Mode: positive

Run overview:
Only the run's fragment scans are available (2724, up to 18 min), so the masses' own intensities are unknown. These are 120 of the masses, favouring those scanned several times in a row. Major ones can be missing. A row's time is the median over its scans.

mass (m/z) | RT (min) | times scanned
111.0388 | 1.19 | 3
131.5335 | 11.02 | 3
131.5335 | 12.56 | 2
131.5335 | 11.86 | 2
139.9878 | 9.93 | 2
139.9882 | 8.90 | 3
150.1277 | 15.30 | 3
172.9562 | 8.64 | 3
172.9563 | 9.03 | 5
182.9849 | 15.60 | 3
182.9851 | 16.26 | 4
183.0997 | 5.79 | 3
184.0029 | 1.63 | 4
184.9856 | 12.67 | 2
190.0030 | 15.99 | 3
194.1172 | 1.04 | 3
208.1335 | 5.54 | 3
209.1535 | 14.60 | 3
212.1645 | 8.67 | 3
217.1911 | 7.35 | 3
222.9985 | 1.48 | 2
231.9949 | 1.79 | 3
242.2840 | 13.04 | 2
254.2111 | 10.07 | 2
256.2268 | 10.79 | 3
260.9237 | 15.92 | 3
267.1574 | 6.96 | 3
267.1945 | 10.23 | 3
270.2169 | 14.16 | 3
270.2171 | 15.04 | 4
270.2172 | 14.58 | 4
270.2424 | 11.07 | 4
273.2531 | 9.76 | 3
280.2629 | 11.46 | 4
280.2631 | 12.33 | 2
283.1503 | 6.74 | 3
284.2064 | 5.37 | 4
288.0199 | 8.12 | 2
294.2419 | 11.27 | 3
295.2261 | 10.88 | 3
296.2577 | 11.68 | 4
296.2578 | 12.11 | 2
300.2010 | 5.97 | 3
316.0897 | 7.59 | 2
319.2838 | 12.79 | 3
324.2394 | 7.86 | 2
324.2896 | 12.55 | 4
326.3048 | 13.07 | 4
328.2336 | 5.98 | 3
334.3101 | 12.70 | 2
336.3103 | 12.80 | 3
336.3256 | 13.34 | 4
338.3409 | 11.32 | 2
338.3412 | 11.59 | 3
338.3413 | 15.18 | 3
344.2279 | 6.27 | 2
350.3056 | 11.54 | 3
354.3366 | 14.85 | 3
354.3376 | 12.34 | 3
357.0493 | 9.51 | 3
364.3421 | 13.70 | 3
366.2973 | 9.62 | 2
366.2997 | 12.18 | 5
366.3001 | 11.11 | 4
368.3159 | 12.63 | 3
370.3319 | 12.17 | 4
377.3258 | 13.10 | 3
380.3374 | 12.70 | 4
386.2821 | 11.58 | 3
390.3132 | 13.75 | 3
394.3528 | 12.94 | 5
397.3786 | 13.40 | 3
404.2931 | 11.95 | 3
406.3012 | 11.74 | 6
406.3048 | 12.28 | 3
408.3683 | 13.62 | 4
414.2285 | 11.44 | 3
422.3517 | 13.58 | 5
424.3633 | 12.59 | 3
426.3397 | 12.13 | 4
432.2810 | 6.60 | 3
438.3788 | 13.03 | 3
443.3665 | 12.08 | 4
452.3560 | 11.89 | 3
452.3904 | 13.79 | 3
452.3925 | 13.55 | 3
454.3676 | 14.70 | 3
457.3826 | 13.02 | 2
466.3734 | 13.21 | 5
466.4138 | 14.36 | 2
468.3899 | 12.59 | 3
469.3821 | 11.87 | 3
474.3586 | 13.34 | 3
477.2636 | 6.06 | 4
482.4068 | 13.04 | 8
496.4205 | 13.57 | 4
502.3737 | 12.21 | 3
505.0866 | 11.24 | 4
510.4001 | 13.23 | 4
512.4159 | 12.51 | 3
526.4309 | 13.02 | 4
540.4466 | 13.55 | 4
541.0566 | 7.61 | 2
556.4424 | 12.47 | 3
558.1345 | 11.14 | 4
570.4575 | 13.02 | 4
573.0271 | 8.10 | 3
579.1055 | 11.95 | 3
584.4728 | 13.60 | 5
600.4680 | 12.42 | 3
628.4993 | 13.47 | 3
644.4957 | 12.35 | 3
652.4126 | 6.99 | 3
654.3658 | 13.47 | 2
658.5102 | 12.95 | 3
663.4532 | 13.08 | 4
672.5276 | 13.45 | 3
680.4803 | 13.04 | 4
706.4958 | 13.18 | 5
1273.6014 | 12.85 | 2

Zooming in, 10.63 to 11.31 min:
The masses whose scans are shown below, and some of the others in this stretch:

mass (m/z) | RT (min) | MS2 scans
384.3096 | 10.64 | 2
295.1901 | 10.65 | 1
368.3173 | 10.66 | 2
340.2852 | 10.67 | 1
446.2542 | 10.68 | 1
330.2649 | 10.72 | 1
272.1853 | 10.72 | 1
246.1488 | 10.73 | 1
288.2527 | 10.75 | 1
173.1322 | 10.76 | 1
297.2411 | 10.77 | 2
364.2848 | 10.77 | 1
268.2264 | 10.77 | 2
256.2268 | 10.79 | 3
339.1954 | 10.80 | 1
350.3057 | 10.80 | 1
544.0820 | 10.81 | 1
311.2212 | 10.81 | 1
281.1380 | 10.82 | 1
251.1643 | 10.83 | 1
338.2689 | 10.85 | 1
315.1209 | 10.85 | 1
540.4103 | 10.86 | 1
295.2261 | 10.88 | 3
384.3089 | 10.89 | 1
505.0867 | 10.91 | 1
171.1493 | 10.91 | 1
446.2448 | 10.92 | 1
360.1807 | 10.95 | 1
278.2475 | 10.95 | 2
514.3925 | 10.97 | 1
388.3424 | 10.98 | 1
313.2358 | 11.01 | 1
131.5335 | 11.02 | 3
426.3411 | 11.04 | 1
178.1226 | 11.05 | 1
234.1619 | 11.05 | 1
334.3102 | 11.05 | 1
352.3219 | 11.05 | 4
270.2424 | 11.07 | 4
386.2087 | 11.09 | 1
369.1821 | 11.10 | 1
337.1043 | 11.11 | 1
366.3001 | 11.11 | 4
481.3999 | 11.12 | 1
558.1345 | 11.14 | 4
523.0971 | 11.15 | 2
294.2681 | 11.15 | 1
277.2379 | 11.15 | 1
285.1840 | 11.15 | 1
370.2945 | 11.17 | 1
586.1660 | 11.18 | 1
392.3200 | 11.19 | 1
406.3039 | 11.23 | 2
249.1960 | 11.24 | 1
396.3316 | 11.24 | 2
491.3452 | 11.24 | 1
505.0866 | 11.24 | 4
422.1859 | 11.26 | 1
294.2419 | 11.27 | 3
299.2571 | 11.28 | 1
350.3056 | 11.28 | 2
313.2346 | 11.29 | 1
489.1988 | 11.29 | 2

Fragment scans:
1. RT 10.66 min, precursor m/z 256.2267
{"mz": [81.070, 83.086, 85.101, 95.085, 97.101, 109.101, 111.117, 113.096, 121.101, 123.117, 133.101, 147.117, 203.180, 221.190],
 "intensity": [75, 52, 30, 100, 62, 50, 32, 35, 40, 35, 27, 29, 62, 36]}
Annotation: Ion formula C15H30NO2+; adduct and structure open.
Fragment ions:
- 81.070: C6H9+
- 83.086: C6H11+
- 85.101: C6H13+
- 95.085: C7H11+
- 97.101: C7H13+
- 109.101: C8H13+
- 111.117: C8H15+
- 113.096: C7H13O+
- 121.101: C9H13+
- 123.117: C9H15+
- 133.101: C10H13+
- 203.180: C15H23+ loss of 2 H2O + NH3
- 221.190: C15H25O+ loss of H2O + NH3

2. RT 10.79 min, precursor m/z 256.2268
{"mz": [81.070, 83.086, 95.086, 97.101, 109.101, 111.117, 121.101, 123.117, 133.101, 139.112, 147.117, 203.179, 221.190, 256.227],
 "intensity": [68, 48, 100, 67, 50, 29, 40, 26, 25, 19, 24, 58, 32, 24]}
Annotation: Ion formula C15H30NO2+; adduct and structure open.
Fragment ions:
- 81.070: C6H9+
- 83.086: C6H11+
- 95.086: C7H11+
- 97.101: C7H13+
- 109.101: C8H13+
- 111.117: C8H15+
- 121.101: C9H13+
- 123.117: C9H15+
- 133.101: C10H13+
- 139.112: C9H15O+
- 203.179: C15H23+ loss of 2 H2O + NH3
- 221.190: C15H25O+ loss of H2O + NH3
- 256.227: precursor

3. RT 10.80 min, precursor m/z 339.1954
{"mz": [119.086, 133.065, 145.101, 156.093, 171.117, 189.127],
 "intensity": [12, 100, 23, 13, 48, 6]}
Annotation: Ion formula C22H27O3+; adduct and structure open. Class: Benzene and substituted derivatives.
Fragment ions:
- 119.086: C9H11+
- 133.065: C9H9O+
- 145.101: C11H13+
- 156.093: C12H12+•
- 171.117: C13H15+
- 189.127: C13H17O+

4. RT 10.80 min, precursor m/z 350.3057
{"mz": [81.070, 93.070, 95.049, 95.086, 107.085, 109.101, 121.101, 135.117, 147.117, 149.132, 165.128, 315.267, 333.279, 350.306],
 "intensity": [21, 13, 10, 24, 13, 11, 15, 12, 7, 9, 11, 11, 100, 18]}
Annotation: Ion formula C22H40NO2+; adduct and structure open.
Fragment ions:
- 81.070: C6H9+
- 93.070: C7H9+
- 95.049: C6H7O+
- 95.086: C7H11+
- 107.085: C8H11+
- 109.101: C8H13+
- 121.101: C9H13+
- 135.117: C10H15+
- 147.117: C11H15+
- 149.132: C11H17+
- 165.128: C11H17O+
- 315.267: C22H35O+ loss of H2O + NH3
- 333.279: C22H37O2+ loss of NH3
- 350.306: precursor

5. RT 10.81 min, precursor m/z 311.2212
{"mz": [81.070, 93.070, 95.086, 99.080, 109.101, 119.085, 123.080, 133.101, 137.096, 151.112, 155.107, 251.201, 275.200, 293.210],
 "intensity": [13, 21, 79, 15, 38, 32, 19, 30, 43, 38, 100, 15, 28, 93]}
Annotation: Ion formula C18H31O4+; adduct and structure open.
Fragment ions:
- 81.070: C6H9+
- 93.070: C7H9+
- 95.086: C7H11+
- 99.080: C6H11O+
- 109.101: C8H13+
- 119.085: C9H11+
- 123.080: C8H11O+
- 133.101: C10H13+
- 137.096: C9H13O+
- 151.112: C10H15O+
- 155.107: C9H15O2+
- 251.201: C16H27O2+ loss of C2H4O2
- 275.200: C18H27O2+ loss of 2 H2O
- 293.210: C18H29O3+ loss of H2O

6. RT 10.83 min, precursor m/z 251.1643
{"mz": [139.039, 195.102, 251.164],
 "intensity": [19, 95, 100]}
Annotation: Ion formula C15H23O3+; adduct and structure open. Class: Benzene and substituted derivatives.
Fragment ions:
- 139.039: C7H7O3+
- 195.102: C11H15O3+ loss of C4H8
- 251.164: precursor

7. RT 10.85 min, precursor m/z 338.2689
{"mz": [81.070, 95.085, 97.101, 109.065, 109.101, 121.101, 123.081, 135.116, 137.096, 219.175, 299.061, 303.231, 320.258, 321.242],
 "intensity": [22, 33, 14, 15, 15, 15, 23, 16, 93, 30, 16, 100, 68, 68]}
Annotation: Ion formula C20H36NO3+; adduct and structure open.
Fragment ions:
- 81.070: C6H9+
- 95.085: C7H11+
- 97.101: C7H13+
- 109.065: C7H9O+
- 109.101: C8H13+
- 121.101: C9H13+
- 123.081: C8H11O+
- 135.116: C10H15+
- 137.096: C9H13O+
- 219.175: C15H23O+
- 303.231: C20H31O2+ loss of H2O + NH3
- 320.258: C20H34NO2+ loss of H2O
- 321.242: C20H33O3+ loss of NH3

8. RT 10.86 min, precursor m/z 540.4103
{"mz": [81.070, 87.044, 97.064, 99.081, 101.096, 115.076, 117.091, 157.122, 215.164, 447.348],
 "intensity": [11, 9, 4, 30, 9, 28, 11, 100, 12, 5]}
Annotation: Ion C27H58NO9+, likely [M+NH4]+ of C27H54O9; structure open. Class: Organooxygen compounds.
Fragment ions:
- 81.070: C6H9+
- 87.044: C4H7O2+
- 97.064: C6H9O+
- 99.081: C6H11O+
- 101.096: C6H13O+
- 115.076: C6H11O2+
- 117.091: C6H13O2+
- 157.122: C9H17O2+
- 215.164: C12H23O3+
Possible structures for C27H54O9 [M+NH4]+ (probability):
- C=CCOCC(C)OCC(C)OCC(C)OCC(C)OCC(C)OCC(C)OCC(C)OCC(C)O (in silico) 0.20
- something else 0.80

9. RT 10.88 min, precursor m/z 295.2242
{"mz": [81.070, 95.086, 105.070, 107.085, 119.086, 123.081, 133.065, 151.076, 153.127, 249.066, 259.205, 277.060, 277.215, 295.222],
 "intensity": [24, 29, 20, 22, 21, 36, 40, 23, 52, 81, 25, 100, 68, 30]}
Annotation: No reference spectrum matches. No confident formula. Fragments with one fitting formula: 95.086 C7H11+, 81.070 C6H9+.

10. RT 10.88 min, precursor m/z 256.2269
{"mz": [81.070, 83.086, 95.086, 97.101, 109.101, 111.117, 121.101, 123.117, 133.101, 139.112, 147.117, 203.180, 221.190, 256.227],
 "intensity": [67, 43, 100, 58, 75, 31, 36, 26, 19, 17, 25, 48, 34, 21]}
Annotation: Ion formula C15H30NO2+; adduct and structure open.
Fragment ions:
- 81.070: C6H9+
- 83.086: C6H11+
- 95.086: C7H11+
- 97.101: C7H13+
- 109.101: C8H13+
- 111.117: C8H15+
- 121.101: C9H13+
- 123.117: C9H15+
- 133.101: C10H13+
- 139.112: C9H15O+
- 203.180: C15H23+ loss of 2 H2O + NH3
- 221.190: C15H25O+ loss of H2O + NH3
- 256.227: precursor

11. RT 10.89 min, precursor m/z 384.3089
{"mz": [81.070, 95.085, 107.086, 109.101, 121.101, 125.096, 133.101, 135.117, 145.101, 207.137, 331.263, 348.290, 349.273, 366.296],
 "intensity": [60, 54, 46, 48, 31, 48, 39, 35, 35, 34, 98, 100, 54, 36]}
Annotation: Ion formula C22H42NO4+; adduct and structure open.
Fragment ions:
- 81.070: C6H9+
- 95.085: C7H11+
- 107.086: C8H11+
- 109.101: C8H13+
- 121.101: C9H13+
- 125.096: C8H13O+
- 133.101: C10H13+
- 135.117: C10H15+
- 145.101: C11H13+
- 207.137: C13H19O2+
- 331.263: C22H35O2+ loss of 2 H2O + NH3
- 348.290: C22H38NO2+ loss of 2 H2O
- 349.273: C22H37O3+ loss of H2O + NH3

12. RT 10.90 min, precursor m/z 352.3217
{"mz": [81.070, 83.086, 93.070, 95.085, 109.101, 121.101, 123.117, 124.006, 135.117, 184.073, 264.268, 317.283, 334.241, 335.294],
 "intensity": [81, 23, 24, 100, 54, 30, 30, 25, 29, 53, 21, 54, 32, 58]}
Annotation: C22H42NO2+ fits the precursor's mass; [M+H]+ of C22H41NO2. Structure not assigned.
Fragment ions:
- 81.070: C6H9+
- 83.086: C6H11+
- 93.070: C7H9+
- 95.085: C7H11+
- 109.101: C8H13+
- 121.101: C9H13+
- 123.117: C9H15+
- 135.117: C10H15+
- 264.268: C18H34N+ loss of C4H8O2
- 317.283: C22H37O+ loss of H2O + NH3
- 335.294: C22H39O2+ loss of NH3

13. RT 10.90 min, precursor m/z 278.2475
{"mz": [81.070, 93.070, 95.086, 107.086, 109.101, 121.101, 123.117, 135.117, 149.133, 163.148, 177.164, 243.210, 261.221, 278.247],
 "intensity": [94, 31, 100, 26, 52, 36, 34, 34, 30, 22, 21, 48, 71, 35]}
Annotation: Ion formula C18H32NO+; adduct and structure open.
Fragment ions:
- 81.070: C6H9+
- 93.070: C7H9+
- 95.086: C7H11+
- 107.086: C8H11+
- 109.101: C8H13+
- 121.101: C9H13+
- 123.117: C9H15+
- 135.117: C10H15+
- 149.133: C11H17+
- 163.148: C12H19+
- 177.164: C13H21+
- 243.210: C18H27+ loss of H2O + NH3
- 261.221: C18H29O+ loss of NH3
- 278.247: precursor

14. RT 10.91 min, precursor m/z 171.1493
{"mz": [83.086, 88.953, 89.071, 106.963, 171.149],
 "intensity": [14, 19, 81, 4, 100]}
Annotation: Ion C9H19N2O+, likely [M+H]+ of C9H18N2O; structure open.
Fragment ions:
- 83.086: C6H11+ loss of C3H8N2O
- 89.071: C3H9N2O+ loss of C6H10
- 171.149: precursor
Possible structures for C9H18N2O [M+H]+ (probability):
- 2-amino-N-cyclohexylpropanamide, CC(N)C(=O)NC1CCCCC1 0.08
- 2-(methylamino)-N-(1-methylcyclopentyl)acetamide, CNCC(=O)NC1(C)CCCC1 0.04
- 1-Cyclohexyl-3-ethylurea, CCNC(=O)NC1CCCCC1 0.04
- something else 0.84

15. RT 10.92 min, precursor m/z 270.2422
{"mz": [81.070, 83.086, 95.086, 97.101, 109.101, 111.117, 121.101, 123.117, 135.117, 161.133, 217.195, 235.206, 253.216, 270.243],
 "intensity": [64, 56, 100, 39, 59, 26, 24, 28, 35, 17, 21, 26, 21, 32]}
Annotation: Ion formula C16H32NO2+; adduct and structure open.
Fragment ions:
- 81.070: C6H9+
- 83.086: C6H11+
- 95.086: C7H11+
- 97.101: C7H13+
- 109.101: C8H13+
- 111.117: C8H15+
- 121.101: C9H13+
- 123.117: C9H15+
- 135.117: C10H15+
- 217.195: C16H25+ loss of 2 H2O + NH3
- 235.206: C16H27O+ loss of H2O + NH3
- 253.216: C16H29O2+ loss of NH3
- 270.243: precursor

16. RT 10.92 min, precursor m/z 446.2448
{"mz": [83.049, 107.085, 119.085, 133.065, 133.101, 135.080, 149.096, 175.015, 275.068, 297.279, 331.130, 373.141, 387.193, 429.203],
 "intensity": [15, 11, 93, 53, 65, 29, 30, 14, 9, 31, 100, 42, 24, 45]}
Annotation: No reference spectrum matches. No confident formula. Fragments with one fitting formula: 149.096 C10H13O+, 133.101 C10H13+, 119.085 C9H11+, 107.085 C8H11+, 83.049 C5H7O+.

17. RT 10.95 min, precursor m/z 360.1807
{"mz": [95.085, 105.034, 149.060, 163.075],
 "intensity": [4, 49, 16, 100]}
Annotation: Ion formula C20H26NO5+; adduct and structure open. Class: Benzene and substituted derivatives.
Fragment ions:
- 95.085: C7H11+
- 105.034: C7H5O+
- 149.060: C9H9O2+
- 163.075: C10H11O2+

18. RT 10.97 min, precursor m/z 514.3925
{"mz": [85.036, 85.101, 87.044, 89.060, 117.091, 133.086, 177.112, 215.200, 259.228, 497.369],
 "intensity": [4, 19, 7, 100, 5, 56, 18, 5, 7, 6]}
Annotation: Tentatively CCCCCCCCCOCCOCCOCCOCCOCCOCCOCCOCCO (C25H52O9, [M+NH4]+). Class: Organooxygen compounds.
Fragment ions:
- 85.101: C6H13+
- 87.044: C4H7O2+
- 89.060: C4H9O2+
- 117.091: C6H13O2+
- 133.086: C6H13O3+
- 177.112: C8H17O4+
- 215.200: C13H27O2+
- 259.228: C15H31O3+
- 497.369: C25H53O9+ loss of NH3
Possible structures for C25H52O9 [M+NH4]+ (probability):
- CCCCCCCCCOCCOCCOCCOCCOCCOCCOCCOCCO 0.64
- something else 0.36

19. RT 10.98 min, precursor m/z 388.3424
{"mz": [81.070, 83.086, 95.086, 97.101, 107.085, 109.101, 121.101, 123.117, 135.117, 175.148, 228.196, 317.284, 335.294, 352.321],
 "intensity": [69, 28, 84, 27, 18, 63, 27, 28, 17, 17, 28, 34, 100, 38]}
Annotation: Ion formula C22H46NO4+; adduct and structure open. Class: Fatty Acyls.
Fragment ions:
- 81.070: C6H9+
- 83.086: C6H11+
- 95.086: C7H11+
- 97.101: C7H13+
- 107.085: C8H11+
- 109.101: C8H13+
- 121.101: C9H13+
- 123.117: C9H15+
- 135.117: C10H15+
- 175.148: C13H19+
- 228.196: C13H26NO2+
- 317.284: C22H37O+
- 335.294: C22H39O2+ loss of 2 H2O + NH3
- 352.321: C22H42NO2+ loss of 2 H2O

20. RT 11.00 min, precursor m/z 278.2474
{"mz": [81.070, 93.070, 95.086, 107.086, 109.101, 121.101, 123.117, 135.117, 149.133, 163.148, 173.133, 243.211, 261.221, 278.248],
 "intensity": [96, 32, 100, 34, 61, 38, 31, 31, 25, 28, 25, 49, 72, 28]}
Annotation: Ion formula C18H32NO+; adduct and structure open.
Fragment ions:
- 81.070: C6H9+
- 93.070: C7H9+
- 95.086: C7H11+
- 107.086: C8H11+
- 109.101: C8H13+
- 121.101: C9H13+
- 123.117: C9H15+
- 135.117: C10H15+
- 149.133: C11H17+
- 163.148: C12H19+
- 243.211: C18H27+ loss of H2O + NH3
- 261.221: C18H29O+ loss of NH3
- 278.248: precursor

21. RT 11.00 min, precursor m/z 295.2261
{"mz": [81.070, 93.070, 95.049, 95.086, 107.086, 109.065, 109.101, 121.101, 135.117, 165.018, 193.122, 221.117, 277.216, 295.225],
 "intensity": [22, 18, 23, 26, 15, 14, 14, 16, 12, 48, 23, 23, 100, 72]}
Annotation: Ion formula C18H31O3+; adduct and structure open.
Fragment ions:
- 81.070: C6H9+
- 93.070: C7H9+
- 95.049: C6H7O+
- 95.086: C7H11+
- 107.086: C8H11+
- 109.065: C7H9O+
- 109.101: C8H13+
- 121.101: C9H13+
- 135.117: C10H15+
- 193.122: C12H17O2+
- 277.216: C18H29O2+ loss of H2O
- 295.225: precursor

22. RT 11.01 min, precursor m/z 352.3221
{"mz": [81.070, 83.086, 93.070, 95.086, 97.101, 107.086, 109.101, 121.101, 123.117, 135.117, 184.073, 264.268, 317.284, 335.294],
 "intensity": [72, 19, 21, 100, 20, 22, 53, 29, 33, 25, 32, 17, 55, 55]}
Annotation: Precursor ion composition C22H42NO2+; no structure assigned.
Fragment ions:
- 81.070: C6H9+
- 83.086: C6H11+
- 93.070: C7H9+
- 95.086: C7H11+
- 97.101: C7H13+
- 107.086: C8H11+
- 109.101: C8H13+
- 121.101: C9H13+
- 123.117: C9H15+
- 135.117: C10H15+
- 264.268: C18H34N+ loss of C4H8O2
- 317.284: C22H37O+ loss of H2O + NH3
- 335.294: C22H39O2+ loss of NH3

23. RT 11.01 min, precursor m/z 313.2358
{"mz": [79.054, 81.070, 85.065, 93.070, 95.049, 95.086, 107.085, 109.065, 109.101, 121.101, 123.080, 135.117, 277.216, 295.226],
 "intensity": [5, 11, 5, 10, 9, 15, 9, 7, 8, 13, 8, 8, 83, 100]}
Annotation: Ion C18H33O4+, likely [M+H]+ of C18H32O4; structure open.
Fragment ions:
- 79.054: C6H7+
- 81.070: C6H9+
- 85.065: C5H9O+
- 93.070: C7H9+
- 95.049: C6H7O+
- 95.086: C7H11+
- 107.085: C8H11+
- 109.065: C7H9O+
- 109.101: C8H13+
- 121.101: C9H13+
- 123.080: C8H11O+
- 135.117: C10H15+
- 277.216: C18H29O2+ loss of 2 H2O
- 295.226: C18H31O3+ loss of H2O

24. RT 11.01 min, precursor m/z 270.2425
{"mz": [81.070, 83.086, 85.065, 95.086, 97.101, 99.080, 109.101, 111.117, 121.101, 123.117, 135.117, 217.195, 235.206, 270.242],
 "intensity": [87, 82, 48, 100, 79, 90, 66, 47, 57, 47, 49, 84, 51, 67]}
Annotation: Ion formula C16H32NO2+; adduct and structure open.
Fragment ions:
- 81.070: C6H9+
- 83.086: C6H11+
- 85.065: C5H9O+
- 95.086: C7H11+
- 97.101: C7H13+
- 99.080: C6H11O+
- 109.101: C8H13+
- 111.117: C8H15+
- 121.101: C9H13+
- 123.117: C9H15+
- 135.117: C10H15+
- 217.195: C16H25+ loss of 2 H2O + NH3
- 235.206: C16H27O+ loss of H2O + NH3
- 270.242: precursor

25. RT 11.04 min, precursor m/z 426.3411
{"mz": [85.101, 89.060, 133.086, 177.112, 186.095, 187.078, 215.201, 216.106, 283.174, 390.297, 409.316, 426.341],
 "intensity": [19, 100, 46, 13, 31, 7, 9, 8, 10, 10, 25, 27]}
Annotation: Tentatively CCCCCCCCCOCCOCCOCCOCCOCCOCCO (C21H44O7, [M+NH4]+). Class: Organooxygen compounds.
Fragment ions:
- 85.101: C6H13+
- 89.060: C4H9O2+
- 133.086: C6H13O3+
- 177.112: C8H17O4+
- 215.201: C13H27O2+
- 283.174: C12H27O7+
- 409.316: C21H45O7+ loss of NH3
- 426.341: precursor
Possible structures for C21H44O7 [M+NH4]+ (probability):
- CCCCCCCCCOCCOCCOCCOCCOCCOCCO 0.63
- something else 0.37

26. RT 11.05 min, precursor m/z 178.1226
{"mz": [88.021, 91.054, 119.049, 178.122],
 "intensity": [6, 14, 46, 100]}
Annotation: Ion formula C11H16NO+; adduct and structure open.
Fragment ions:
- 91.054: C7H7+ loss of C4H9NO
- 119.049: C8H7O+ loss of C3H9N
- 178.122: precursor
Possible structures for C11H16NO [M]+ (probability):
- trimethyl(phenacyl)azanium, C[N+](C)(C)CC(=O)c1ccccc1 0.31
- something else 0.69

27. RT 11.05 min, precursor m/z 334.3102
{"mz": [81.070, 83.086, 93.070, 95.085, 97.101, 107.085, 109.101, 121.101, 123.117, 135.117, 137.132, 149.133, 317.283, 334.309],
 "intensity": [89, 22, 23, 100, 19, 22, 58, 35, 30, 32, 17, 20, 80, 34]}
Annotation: Ion formula C22H40NO+; adduct and structure open.
Fragment ions:
- 81.070: C6H9+
- 83.086: C6H11+
- 93.070: C7H9+
- 95.085: C7H11+
- 97.101: C7H13+
- 107.085: C8H11+
- 109.101: C8H13+
- 121.101: C9H13+
- 123.117: C9H15+
- 135.117: C10H15+
- 137.132: C10H17+
- 149.133: C11H17+
- 317.283: C22H37O+ loss of NH3
- 334.309: precursor

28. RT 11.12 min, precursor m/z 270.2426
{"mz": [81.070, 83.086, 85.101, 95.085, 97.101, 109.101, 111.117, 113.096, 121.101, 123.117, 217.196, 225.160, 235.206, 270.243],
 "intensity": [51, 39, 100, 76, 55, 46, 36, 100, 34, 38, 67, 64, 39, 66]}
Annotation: Ion formula C16H32NO2+; adduct and structure open.
Fragment ions:
- 81.070: C6H9+
- 83.086: C6H11+
- 85.101: C6H13+
- 95.085: C7H11+
- 97.101: C7H13+
- 109.101: C8H13+
- 111.117: C8H15+
- 113.096: C7H13O+
- 121.101: C9H13+
- 123.117: C9H15+
- 217.196: C16H25+ loss of 2 H2O + NH3
- 235.206: C16H27O+ loss of H2O + NH3
- 270.243: precursor

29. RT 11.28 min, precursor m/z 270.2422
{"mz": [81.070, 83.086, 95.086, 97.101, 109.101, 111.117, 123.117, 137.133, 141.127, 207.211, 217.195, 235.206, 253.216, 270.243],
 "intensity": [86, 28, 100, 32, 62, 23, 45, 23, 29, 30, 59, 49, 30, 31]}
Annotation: Ion formula C16H32NO2+; adduct and structure open.
Fragment ions:
- 81.070: C6H9+
- 83.086: C6H11+
- 95.086: C7H11+
- 97.101: C7H13+
- 109.101: C8H13+
- 111.117: C8H15+
- 123.117: C9H15+
- 137.133: C10H17+
- 141.127: C9H17O+
- 207.211: C15H27+ loss of CH5NO2
- 217.195: C16H25+ loss of 2 H2O + NH3
- 235.206: C16H27O+ loss of H2O + NH3
- 253.216: C16H29O2+ loss of NH3
- 270.243: precursor

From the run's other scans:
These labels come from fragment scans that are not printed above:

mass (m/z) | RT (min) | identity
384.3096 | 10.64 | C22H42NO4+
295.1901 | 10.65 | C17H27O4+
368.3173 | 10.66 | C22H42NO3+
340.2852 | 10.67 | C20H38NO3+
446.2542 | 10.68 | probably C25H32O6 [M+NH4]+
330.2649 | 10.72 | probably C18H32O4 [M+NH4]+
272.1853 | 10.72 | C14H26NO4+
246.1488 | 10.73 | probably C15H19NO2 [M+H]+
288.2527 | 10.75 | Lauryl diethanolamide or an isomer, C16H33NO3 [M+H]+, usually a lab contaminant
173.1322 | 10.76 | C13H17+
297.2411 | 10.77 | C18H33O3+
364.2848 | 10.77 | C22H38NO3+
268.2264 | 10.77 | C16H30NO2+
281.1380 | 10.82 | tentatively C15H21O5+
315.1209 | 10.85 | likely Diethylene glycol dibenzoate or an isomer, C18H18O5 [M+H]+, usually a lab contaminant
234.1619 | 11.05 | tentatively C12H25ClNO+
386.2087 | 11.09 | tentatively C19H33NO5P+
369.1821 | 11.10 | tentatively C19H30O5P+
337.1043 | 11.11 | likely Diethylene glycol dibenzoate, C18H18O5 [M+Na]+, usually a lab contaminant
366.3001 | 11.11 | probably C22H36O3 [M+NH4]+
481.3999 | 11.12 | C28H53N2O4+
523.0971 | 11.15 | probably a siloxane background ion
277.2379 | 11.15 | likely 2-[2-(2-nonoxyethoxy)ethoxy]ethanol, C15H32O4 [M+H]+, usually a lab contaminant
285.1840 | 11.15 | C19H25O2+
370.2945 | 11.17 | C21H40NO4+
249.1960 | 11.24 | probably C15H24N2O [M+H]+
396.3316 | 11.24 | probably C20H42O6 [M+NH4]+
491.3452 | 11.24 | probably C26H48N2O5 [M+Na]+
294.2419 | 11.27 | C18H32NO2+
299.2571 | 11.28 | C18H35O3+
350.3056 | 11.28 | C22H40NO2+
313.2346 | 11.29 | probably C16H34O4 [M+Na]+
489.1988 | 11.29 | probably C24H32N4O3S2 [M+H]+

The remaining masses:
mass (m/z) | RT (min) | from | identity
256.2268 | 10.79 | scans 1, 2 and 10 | C15H30NO2+
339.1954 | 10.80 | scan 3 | C22H27O3+
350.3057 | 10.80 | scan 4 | C22H40NO2+
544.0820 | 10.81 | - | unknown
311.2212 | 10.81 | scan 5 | C18H31O4+
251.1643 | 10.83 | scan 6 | C15H23O3+
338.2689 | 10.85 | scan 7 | C20H36NO3+
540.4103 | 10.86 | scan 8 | probably C27H54O9 [M+NH4]+
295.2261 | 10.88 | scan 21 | C18H31O3+
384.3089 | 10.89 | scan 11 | C22H42NO4+
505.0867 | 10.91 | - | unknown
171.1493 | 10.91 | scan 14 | probably C9H18N2O [M+H]+
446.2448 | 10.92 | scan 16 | unknown
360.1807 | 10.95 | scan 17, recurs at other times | C20H26NO5+ (perhaps background, or a peak's tail)
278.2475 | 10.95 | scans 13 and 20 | C18H32NO+
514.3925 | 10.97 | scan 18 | tentatively CCCCCCCCCOCCOCCOCCOCCOCCOCCOCCOCCO, C25H52O9 [M+NH4]+, usually a lab contaminant
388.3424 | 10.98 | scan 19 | C22H46NO4+
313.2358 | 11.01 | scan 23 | probably C18H32O4 [M+H]+
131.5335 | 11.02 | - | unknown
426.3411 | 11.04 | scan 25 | tentatively CCCCCCCCCOCCOCCOCCOCCOCCOCCO, C21H44O7 [M+NH4]+, usually a lab contaminant
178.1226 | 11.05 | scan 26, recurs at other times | C11H16NO+ (perhaps background, or a peak's tail)
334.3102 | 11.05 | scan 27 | C22H40NO+
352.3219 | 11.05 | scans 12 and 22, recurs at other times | probably C22H41NO2 [M+H]+ (perhaps background, or a peak's tail)
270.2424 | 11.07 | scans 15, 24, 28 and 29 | C16H32NO2+
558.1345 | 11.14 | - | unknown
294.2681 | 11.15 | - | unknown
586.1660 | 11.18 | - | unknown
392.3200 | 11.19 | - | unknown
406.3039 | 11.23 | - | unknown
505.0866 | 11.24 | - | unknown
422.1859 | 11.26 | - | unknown